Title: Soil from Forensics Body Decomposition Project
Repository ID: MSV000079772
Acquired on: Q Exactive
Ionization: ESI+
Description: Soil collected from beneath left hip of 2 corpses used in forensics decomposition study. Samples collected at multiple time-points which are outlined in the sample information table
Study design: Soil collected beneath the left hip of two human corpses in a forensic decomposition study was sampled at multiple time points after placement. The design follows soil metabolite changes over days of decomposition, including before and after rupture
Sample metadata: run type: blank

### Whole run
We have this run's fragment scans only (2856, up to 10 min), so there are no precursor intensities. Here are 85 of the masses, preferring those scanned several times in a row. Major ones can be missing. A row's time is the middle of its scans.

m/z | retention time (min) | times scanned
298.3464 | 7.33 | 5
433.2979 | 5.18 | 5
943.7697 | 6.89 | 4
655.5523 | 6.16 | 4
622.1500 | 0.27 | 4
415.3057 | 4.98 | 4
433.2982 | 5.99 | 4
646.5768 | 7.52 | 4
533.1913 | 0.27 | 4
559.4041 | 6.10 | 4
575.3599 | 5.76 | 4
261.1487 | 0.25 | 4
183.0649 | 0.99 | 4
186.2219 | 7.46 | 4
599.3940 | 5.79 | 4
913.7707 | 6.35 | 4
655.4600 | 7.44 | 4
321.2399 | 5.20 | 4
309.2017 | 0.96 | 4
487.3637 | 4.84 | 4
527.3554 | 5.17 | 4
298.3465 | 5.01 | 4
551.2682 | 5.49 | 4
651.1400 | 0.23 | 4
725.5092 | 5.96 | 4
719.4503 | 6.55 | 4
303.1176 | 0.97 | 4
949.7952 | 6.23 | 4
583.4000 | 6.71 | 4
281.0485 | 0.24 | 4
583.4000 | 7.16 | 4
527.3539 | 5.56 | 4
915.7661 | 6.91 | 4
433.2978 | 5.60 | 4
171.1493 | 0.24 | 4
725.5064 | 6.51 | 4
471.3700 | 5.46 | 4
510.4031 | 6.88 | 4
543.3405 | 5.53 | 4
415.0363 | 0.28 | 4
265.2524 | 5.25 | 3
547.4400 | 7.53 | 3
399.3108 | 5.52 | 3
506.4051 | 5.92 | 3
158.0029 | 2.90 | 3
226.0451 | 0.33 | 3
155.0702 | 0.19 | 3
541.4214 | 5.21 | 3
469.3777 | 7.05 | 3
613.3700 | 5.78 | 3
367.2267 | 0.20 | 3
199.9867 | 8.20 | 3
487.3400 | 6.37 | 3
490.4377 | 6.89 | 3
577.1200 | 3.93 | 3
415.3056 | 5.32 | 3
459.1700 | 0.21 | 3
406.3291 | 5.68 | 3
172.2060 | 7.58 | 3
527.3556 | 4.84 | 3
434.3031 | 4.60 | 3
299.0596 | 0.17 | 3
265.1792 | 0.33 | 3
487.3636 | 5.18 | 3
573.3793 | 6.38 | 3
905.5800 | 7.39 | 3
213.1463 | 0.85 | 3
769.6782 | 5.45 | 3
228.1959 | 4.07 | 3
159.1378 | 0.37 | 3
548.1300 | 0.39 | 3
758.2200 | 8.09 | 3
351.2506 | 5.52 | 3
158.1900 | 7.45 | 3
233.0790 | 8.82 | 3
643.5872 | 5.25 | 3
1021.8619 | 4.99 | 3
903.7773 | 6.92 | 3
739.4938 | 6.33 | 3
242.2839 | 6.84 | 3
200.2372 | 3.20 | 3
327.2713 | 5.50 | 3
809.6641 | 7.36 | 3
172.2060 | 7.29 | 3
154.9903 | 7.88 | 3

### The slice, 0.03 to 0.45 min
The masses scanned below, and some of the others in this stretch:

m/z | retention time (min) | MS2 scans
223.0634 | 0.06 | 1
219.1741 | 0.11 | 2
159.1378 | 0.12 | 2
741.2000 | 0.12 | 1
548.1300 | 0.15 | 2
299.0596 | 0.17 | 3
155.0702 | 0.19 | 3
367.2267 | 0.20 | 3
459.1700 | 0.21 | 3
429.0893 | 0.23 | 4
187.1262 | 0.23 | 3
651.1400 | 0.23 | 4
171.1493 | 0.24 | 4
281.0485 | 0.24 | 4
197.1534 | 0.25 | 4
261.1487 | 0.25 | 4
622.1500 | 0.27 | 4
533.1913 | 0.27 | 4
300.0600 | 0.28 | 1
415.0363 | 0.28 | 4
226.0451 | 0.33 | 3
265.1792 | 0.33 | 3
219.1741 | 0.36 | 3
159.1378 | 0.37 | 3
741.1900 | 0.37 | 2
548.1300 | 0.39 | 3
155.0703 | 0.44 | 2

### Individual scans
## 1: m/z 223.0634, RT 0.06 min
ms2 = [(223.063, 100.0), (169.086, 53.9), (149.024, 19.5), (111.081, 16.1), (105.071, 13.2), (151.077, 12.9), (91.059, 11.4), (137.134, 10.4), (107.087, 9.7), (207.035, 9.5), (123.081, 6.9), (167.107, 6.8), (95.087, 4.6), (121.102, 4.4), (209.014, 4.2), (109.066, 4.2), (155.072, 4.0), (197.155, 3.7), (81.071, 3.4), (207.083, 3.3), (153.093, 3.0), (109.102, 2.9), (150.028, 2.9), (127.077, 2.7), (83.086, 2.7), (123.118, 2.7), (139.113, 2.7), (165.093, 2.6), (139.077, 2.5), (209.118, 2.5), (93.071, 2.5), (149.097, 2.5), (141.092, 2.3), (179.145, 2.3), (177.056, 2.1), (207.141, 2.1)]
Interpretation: By mass alone: 111.081 C7H11O+, 83.086 C6H11+.

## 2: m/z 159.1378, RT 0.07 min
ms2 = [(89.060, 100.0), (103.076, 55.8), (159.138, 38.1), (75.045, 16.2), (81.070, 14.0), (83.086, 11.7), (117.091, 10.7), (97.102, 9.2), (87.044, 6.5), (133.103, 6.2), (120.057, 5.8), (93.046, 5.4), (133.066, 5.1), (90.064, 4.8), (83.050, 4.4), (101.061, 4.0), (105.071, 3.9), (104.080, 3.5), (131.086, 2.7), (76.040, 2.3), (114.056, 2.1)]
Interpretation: Likely formula C9H18O2 ([M+H]+, ion C9H19O2+). (p = 0.95).
Candidates for C9H18O2 [M+H]+, with the chance of each: 0.09 7-methyloctanoic acid, CC(C)CCCCCC(=O)O | 0.06 Perlargonic acid, CCCCCCCCC(=O)O | 0.05 4-Methyl-octanoic Acid, CCCCC(C)CCC(=O)O | 0.04 2-methyloctanoic acid, CCCCCCC(C)C(=O)O | 0.04 6-methyloctanoic acid, CCC(C)CCCCC(=O)O | 0.72 something else
Peaks: 159.138 = C9H19O2+ (precursor) | 117.091 = C6H13O2+ (loss of C3H6) | 103.076 = C5H11O2+ (loss of C4H8) | 101.061 = C5H9O2+ (loss of C4H10) | 97.102 = C7H13+ (loss of C2H6O2) | 87.044 = C4H7O2+ (loss of C5H12) | 83.086 = C6H11+ (loss of C3H8O2) | 81.070 = C6H9+ | 75.045 = C3H7O2+ (loss of C6H12)

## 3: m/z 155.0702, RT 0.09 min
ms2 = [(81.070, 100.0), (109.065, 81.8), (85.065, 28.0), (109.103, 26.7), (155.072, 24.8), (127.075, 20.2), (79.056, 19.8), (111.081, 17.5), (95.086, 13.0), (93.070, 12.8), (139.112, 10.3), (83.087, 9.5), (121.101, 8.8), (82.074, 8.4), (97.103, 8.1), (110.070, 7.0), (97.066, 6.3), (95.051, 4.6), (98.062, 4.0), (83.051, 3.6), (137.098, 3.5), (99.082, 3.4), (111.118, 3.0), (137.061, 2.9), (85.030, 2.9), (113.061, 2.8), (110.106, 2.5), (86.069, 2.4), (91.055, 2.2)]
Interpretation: Composition C8H11O3+; not identified further. (p = 0.99).
Peaks: 155.072 = C8H11O3+ (precursor) | 127.075 = C7H11O2+ (loss of CO) | 111.081 = C7H11O+ (loss of CO2) | 109.065 = C7H9O+ (loss of CH2O2) | 93.070 = C7H9+ (loss of CH2O3) | 85.065 = C5H9O+ (loss of C3H2O2) | 81.070 = C6H9+ (loss of C2H2O3)

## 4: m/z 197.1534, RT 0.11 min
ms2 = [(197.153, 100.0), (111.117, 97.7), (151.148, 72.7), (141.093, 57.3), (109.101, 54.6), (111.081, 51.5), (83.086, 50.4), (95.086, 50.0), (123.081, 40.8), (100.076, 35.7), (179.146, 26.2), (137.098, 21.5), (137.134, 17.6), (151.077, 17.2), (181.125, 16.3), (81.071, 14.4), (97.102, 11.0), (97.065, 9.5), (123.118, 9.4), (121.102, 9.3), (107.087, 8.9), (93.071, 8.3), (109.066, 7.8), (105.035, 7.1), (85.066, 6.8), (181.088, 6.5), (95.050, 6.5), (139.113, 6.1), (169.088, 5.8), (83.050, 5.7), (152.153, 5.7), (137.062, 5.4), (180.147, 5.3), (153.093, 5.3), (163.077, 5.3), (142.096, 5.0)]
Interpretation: Composition C12H21O2+; not identified further. (p = 0.99).
Peaks: 197.153 = C12H21O2+ (precursor) | 151.148 = C11H19+ (loss of CH2O2) | 123.081 = C8H11O+ (loss of C4H10O) | 111.117 = C8H15+ (loss of C4H6O2) | 111.081 = C7H11O+ (loss of C5H10O) | 109.101 = C8H13+ (loss of C4H8O2) | 97.102 = C7H13+ | 97.065 = C6H9O+ | 95.086 = C7H11+ | 83.086 = C6H11+ | 83.050 = C5H7O+ | 81.071 = C6H9+

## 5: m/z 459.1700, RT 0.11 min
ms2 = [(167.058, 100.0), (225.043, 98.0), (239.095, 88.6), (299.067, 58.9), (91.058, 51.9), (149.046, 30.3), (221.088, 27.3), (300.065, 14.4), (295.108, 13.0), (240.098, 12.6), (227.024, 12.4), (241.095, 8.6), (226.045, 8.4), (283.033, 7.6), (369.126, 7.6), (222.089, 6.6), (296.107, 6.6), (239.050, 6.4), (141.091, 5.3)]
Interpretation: Reads as siloxane background ion. (p = 0.95)

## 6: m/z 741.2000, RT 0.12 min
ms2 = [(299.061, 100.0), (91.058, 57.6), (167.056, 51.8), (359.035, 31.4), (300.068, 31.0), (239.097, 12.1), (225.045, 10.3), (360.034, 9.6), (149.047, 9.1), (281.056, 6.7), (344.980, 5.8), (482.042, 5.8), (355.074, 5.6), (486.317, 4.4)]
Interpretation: Reads as siloxane background ion. (p = 0.95)

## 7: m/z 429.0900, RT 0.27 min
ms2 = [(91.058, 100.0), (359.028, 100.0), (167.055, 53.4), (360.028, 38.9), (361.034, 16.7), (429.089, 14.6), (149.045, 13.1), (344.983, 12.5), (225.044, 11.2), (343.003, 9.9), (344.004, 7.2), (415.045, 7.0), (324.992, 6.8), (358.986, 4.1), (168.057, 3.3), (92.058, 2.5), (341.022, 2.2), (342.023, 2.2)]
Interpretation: Reads as siloxane background ion. (p = 0.95)

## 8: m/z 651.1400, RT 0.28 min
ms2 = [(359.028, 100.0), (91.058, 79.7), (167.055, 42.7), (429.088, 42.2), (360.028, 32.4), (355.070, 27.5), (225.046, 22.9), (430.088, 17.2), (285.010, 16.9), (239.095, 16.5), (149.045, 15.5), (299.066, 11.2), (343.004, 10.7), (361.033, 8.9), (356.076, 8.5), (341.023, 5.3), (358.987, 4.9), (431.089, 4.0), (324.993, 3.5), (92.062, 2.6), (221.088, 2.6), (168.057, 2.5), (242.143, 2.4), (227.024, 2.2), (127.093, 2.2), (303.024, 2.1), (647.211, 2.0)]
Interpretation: Reads as siloxane background ion. (p = 0.95)

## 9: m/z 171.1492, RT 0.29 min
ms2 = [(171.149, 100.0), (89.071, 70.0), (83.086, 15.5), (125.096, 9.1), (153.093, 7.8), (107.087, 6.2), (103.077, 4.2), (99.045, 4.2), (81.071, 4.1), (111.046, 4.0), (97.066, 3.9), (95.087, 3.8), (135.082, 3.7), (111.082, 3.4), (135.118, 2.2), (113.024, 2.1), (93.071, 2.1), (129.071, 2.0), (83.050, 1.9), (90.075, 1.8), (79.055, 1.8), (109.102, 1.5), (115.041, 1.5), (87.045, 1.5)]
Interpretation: Likely formula C9H18N2O ([M+H]+, ion C9H19N2O+). (p = 0.88).
Candidates for C9H18N2O [M+H]+, with the chance of each: 0.24 3-Cyclohexyl-1,1-dimethylurea, CN(C)C(=O)NC1CCCCC1 | 0.05 1-Cyclohexyl-3-ethylurea, CCNC(=O)NC1CCCCC1 | 0.71 something else
Peaks: 171.149 = C9H19N2O+ (precursor) | 125.096 = C8H13O+ (loss of CH6N2) | 89.071 = C3H9N2O+ (loss of C6H10) | 83.086 = C6H11+ (loss of C3H8N2O)

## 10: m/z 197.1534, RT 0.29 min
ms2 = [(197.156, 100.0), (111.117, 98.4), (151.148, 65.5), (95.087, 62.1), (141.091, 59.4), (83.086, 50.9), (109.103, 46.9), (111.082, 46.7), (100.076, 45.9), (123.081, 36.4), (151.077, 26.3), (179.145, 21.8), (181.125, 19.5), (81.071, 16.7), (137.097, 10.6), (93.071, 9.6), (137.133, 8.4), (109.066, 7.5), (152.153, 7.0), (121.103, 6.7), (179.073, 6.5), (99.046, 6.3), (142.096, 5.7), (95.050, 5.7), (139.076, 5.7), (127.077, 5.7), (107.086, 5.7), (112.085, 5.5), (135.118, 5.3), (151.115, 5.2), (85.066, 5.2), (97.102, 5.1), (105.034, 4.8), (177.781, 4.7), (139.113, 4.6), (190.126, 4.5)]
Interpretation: Losses from the precursor: CH2O2 to 151.148, C4H8 to 141.091. By mass alone: 151.148 C11H19+, 139.076 C8H11O2+, 137.133 C10H17+, 123.081 C8H11O+, 111.117 C8H15+, 107.086 C8H11+, 97.102 C7H13+, 95.050 C6H7O+, 83.086 C6H11+, 81.071 C6H9+.

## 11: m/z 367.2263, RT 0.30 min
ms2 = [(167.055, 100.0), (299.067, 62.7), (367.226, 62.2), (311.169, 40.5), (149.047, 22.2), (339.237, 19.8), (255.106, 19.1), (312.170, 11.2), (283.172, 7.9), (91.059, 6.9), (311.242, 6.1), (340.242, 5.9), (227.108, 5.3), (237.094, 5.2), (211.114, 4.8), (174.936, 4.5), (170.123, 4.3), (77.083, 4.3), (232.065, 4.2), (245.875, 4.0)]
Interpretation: Reads as siloxane background ion. (p = 0.95)

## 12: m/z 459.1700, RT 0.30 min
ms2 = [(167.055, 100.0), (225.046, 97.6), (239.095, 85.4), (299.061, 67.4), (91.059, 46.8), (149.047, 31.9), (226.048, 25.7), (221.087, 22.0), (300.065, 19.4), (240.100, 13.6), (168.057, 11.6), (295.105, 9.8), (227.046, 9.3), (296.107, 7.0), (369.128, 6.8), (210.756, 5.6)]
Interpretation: Reads as siloxane background ion. (p = 0.95)

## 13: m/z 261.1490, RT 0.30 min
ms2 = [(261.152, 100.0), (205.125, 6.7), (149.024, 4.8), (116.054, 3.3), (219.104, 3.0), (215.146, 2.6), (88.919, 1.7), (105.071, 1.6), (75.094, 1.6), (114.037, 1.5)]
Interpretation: Losses from the precursor: C3H6 to 219.104. By mass alone: 105.071 C8H9+.

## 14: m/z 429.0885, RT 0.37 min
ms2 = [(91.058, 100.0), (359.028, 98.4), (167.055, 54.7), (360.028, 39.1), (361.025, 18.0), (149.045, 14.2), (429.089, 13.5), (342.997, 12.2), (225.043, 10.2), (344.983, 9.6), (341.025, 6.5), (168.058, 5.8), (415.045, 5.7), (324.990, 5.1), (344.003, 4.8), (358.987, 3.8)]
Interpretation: Reads as siloxane background ion. (p = 0.95)

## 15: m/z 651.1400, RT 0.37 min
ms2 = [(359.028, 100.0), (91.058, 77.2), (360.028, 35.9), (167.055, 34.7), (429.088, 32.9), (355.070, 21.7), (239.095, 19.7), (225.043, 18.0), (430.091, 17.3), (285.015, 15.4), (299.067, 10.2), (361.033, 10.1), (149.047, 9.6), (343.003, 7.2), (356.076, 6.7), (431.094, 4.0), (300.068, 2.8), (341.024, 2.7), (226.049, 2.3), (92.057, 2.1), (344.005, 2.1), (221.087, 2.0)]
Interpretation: Reads as siloxane background ion. (p = 0.95)

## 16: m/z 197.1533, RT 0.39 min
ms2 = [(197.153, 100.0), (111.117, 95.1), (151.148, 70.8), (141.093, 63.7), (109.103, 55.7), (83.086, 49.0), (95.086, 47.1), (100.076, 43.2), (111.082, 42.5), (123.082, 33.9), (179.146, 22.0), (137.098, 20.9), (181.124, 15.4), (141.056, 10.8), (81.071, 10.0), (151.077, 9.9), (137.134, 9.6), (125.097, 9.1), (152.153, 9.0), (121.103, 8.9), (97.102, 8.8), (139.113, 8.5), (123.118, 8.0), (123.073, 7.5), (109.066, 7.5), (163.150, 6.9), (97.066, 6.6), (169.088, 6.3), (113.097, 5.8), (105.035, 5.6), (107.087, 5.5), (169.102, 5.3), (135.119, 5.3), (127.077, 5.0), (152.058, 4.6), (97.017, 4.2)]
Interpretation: Best ion formula, uncertain: C12H21O2+. This spectrum alone may not be enough to confirm it.

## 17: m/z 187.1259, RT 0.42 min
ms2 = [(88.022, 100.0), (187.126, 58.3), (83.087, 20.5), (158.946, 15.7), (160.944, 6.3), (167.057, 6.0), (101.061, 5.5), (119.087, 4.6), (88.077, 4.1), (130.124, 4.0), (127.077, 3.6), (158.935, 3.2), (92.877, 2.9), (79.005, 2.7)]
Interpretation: Best ion formula, uncertain: C9H19N2S+. This scan alone may not settle the call. (p = 0.77).
Candidates for C9H18N2S [M+H]+, with the chance of each: 0.39 3-cyclohexyl-1,1-dimethylthiourea, CN(C)C(=S)NC1CCCCC1 | 0.61 something else
Peaks: 187.126 = C9H19N2S+ (precursor) | 88.022 = C3H6NS+ (loss of C6H13N)

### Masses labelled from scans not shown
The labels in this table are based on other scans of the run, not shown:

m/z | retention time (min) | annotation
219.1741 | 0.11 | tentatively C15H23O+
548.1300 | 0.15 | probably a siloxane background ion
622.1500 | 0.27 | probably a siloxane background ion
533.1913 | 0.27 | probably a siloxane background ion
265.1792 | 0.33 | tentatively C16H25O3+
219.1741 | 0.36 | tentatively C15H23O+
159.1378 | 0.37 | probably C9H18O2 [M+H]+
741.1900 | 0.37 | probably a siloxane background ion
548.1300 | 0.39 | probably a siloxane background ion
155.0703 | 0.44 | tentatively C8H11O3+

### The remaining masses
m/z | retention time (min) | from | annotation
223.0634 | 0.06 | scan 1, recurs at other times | unknown (perhaps background, or a peak's tail)
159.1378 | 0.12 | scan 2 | probably C9H18O2 [M+H]+
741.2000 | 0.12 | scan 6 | probably a siloxane background ion
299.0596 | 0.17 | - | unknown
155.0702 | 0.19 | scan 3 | C8H11O3+
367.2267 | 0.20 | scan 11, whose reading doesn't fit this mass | unknown
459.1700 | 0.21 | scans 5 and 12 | probably a siloxane background ion
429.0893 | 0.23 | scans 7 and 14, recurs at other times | probably a siloxane background ion (perhaps background, or a peak's tail)
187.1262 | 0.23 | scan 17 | tentatively C9H19N2S+
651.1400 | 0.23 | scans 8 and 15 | probably a siloxane background ion
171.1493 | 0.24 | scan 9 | probably C9H18N2O [M+H]+
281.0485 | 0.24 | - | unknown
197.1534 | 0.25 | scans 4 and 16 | C12H21O2+
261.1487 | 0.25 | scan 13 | unknown
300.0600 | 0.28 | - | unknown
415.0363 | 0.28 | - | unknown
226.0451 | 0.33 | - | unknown